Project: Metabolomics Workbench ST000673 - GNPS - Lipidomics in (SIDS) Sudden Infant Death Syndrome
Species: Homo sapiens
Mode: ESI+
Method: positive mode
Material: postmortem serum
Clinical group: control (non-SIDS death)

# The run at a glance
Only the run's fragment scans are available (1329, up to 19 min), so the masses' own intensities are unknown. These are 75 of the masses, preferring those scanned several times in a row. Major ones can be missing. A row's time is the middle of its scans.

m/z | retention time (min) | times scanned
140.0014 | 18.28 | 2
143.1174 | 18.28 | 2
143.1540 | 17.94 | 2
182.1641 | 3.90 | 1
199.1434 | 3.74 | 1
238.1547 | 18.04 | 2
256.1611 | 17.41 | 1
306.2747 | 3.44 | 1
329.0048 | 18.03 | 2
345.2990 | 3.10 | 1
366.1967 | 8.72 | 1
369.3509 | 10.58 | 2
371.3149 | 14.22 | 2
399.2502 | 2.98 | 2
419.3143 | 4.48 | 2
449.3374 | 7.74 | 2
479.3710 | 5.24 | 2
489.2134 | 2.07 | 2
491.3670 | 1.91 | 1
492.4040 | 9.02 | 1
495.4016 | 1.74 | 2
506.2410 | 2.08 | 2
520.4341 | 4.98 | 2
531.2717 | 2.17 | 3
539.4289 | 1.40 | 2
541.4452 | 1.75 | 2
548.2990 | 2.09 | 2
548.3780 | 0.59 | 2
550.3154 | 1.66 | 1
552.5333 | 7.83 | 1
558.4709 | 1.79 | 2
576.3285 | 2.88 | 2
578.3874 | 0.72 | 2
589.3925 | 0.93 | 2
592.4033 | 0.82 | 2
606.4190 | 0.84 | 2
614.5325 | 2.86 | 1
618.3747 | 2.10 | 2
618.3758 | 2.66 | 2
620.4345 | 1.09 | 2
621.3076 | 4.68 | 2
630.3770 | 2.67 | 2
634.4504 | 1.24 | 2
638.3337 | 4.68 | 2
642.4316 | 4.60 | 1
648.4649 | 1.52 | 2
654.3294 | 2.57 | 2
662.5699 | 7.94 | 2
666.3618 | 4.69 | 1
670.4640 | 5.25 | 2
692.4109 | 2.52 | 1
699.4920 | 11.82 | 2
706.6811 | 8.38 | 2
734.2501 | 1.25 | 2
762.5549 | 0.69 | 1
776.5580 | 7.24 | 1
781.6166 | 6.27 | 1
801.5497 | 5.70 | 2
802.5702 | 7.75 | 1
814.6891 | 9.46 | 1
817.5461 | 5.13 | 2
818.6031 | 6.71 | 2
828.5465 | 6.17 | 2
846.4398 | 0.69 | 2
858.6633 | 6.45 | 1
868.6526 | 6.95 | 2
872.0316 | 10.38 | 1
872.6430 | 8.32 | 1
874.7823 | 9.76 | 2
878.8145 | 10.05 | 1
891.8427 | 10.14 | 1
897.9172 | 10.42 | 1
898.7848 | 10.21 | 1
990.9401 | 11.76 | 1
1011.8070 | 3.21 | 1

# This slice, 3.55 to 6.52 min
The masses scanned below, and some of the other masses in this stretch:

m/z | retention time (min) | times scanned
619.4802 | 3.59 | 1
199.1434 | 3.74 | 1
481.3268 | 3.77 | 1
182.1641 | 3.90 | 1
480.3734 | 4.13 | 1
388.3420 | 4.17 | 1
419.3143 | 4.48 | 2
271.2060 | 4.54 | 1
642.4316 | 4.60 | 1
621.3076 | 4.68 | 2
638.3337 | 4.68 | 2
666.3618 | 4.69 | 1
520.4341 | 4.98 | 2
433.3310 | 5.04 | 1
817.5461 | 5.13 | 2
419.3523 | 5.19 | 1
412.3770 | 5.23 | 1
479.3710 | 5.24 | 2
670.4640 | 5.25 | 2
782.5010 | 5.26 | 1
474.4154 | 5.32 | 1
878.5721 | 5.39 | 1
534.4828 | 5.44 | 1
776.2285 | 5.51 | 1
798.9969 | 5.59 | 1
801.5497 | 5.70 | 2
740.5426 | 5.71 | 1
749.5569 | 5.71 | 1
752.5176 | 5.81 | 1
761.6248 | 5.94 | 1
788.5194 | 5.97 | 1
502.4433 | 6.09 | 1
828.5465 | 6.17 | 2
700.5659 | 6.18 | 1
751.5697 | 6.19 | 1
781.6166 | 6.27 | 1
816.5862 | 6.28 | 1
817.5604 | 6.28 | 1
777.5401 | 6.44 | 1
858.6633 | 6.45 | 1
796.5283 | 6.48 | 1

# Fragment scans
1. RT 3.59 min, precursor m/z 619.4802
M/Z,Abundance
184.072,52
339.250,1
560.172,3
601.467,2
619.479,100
SM 28:1;O2, C33H67N2O6P, [M+H]+; sphingomyelin by its class-specific fragments.
Peaks:
  184.072 C5H15NO4P+
  619.479 C33H68N2O6P+ precursor

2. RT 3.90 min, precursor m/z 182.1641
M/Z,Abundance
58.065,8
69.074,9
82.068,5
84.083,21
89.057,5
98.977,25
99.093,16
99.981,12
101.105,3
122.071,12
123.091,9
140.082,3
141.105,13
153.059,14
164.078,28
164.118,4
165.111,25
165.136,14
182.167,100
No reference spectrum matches. Formula: undetermined. Neutral losses: C3H9N to 123.091. Low-mass fragments fit 123.091 C7H11N2+, 58.065 C3H8N+.

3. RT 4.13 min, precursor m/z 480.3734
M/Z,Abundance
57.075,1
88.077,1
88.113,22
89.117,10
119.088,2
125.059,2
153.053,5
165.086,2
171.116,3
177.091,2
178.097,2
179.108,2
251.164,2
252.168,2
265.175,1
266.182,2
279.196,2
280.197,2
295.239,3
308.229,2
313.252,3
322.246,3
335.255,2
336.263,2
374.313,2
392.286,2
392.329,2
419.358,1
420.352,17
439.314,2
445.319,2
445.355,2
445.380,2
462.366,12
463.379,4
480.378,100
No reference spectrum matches. Formula: undetermined. Neutral losses: C2H4O2 to 420.352. Low-mass fragments fit 171.116 C13H15+.

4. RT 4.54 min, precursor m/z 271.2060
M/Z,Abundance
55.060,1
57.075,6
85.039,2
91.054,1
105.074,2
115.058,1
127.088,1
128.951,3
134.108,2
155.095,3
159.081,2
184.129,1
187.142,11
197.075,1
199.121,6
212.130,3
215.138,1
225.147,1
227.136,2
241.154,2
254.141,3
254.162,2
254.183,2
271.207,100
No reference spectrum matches. Formula: undetermined. Low-mass fragments fit 91.054 C7H7+.

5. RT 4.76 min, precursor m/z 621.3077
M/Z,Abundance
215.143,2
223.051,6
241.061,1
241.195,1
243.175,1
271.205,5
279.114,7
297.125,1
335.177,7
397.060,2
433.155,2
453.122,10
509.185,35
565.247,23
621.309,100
C33H51O7P2+; most likely C33H50O7P2 as [M+H]+. No structure assigned. (p = 0.94).
Peaks:
  215.143 C15H19O+
  223.051 C11H12O3P+
  271.205 C19H27O+
  279.114 C15H20O3P+
  397.060 C17H19O7P2+
  433.155 C19H31O7P2+ (loss of C14H20)
  453.122 C21H27O7P2+ (loss of C12H24)
  509.185 C25H35O7P2+ (loss of C8H16)
  565.247 C29H43O7P2+ (loss of C4H8)
  621.309 C33H51O7P2+ precursor

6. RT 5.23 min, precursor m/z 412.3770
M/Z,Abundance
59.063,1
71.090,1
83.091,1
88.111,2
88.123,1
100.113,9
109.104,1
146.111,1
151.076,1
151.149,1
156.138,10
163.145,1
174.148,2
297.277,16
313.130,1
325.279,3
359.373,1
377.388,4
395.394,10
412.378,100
The ion is C25H50NO3+. (p = 0.98).
Peaks:
  88.111 C5H14N+
  151.076 C9H11O2+
  151.149 C11H19+
  156.138 C9H18NO+
  297.277 C19H37O2+ (loss of C6H13NO)
  412.378 C25H50NO3+ precursor

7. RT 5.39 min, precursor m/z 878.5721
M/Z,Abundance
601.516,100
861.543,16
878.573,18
C45H85NO13P+; most likely C45H81O13P as [M+NH4]+. No structure assigned. (p = 0.95). Class: Glycerophospholipids.
Peaks:
  601.516 C39H69O4+
  878.573 C45H85NO13P+ precursor

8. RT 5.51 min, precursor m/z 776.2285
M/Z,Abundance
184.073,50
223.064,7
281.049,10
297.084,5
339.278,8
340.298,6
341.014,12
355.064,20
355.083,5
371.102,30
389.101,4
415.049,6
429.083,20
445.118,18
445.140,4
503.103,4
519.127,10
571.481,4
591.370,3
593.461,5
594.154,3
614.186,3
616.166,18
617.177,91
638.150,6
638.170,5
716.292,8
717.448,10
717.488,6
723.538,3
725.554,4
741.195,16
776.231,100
Likely siloxane background ion. This scan alone may not settle the call. (p = 0.93)

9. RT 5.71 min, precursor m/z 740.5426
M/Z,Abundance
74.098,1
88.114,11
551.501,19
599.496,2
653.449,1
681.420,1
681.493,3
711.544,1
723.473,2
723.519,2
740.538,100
Ion formula probably C38H79NO10P+. (p = 0.55).
Peaks:
  551.501 C35H67O4+
  723.519 C38H76O10P+ (loss of NH3)
  740.538 C38H79NO10P+ precursor

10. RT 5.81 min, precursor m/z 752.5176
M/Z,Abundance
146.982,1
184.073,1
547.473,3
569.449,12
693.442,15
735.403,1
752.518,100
The ion is C40H76NNaO8P+. (p = 0.98).
Peaks:
  146.982 C2H5NaO4P+
  547.473 C35H63O4+
  752.518 C40H76NNaO8P+ precursor

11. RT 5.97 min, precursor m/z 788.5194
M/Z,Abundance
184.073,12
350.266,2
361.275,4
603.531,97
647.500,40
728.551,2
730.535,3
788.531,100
The ion is C45H75NO8P+. (p = 0.90). Class: Glycerophospholipids.
Peaks:
  184.073 C5H15NO4P+
  603.531 C39H71O4+ (loss of C6H4NO4P)
  788.531 C45H75NO8P+ precursor

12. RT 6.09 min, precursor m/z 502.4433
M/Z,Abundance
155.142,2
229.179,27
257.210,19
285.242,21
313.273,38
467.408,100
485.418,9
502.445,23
diacylglycerol; DG 26:0; C29H56O5; [M+NH4]+.
Peaks:
  229.179 C13H25O3+
  257.210 C15H29O3+
  285.242 C17H33O3+
  313.273 C19H37O3+ (loss of C10H23NO2)
  467.408 C29H55O4+ (loss of H2O + NH3)
  485.418 C29H57O5+ (loss of NH3)
  502.445 C29H60NO5+ precursor

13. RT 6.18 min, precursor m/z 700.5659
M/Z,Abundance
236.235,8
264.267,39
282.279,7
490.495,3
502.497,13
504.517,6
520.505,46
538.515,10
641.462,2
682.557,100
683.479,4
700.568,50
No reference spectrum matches. Formula candidates: C38H79NNaO8+, score 0.36. Neutral losses: H2O to 682.557, C6H10O5 to 538.515, C6H12O6 to 520.505.

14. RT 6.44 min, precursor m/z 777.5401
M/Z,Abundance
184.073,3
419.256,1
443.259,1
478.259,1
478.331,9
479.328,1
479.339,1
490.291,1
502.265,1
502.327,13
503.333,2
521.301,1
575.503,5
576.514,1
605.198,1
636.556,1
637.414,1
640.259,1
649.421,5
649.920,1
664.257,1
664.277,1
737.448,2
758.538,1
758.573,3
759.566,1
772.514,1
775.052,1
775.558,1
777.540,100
Ion formula probably C45H78O8P+. Another ion of the same compound would help confirm this.

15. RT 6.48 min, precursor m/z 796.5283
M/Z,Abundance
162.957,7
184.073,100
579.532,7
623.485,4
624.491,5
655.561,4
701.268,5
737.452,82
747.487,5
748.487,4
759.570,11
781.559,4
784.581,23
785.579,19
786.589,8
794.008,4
Ion formula probably C42H80KNO8P+. (p = 0.55).
Peaks:
  579.532 C37H71O4+
  737.452 C39H71KO8P+ (loss of C3H9N)

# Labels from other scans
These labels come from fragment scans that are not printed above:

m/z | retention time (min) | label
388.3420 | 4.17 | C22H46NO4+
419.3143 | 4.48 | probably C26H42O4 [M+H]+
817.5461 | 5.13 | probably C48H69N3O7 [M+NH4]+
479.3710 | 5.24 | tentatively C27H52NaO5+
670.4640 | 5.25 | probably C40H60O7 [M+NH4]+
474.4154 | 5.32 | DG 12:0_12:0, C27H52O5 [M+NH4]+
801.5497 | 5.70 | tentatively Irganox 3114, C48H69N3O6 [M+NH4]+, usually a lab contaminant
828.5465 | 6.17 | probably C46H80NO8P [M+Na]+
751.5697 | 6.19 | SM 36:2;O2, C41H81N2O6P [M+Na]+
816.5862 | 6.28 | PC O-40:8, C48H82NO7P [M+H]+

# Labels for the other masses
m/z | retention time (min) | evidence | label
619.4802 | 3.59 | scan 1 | SM 28:1;O2, C33H67N2O6P [M+H]+
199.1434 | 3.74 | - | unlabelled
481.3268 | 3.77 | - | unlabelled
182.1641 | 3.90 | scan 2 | unlabelled
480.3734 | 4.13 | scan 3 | unlabelled
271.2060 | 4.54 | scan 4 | unlabelled
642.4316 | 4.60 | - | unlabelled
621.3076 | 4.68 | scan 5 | probably C33H50O7P2 [M+H]+
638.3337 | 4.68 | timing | probably [M+NH4]+ of the molecule that gives 621.3076 (C33H50O7P2)
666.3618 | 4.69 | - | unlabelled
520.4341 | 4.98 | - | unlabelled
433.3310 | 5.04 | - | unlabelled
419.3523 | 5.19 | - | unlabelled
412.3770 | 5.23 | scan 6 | C25H50NO3+
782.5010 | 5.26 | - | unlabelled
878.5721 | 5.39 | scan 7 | probably C45H81O13P [M+NH4]+
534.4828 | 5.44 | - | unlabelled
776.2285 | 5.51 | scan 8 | probably a siloxane background ion
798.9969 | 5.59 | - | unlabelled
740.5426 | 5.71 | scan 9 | tentatively C38H79NO10P+
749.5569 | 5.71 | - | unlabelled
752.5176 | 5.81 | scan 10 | C40H76NNaO8P+
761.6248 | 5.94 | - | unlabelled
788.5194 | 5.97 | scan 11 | C45H75NO8P+
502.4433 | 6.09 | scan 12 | DG 26:0, C29H56O5 [M+NH4]+
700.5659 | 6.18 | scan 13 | unlabelled
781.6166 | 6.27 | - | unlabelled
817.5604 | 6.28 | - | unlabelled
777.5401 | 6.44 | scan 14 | tentatively C45H78O8P+
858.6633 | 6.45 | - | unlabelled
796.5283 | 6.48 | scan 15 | tentatively C42H80KNO8P+

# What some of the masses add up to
- At 4.68 min, 2 masses probably come from one molecule, C33H50O7P2: 621.3076 [M+H]+ and 638.3337 [M+NH4]+.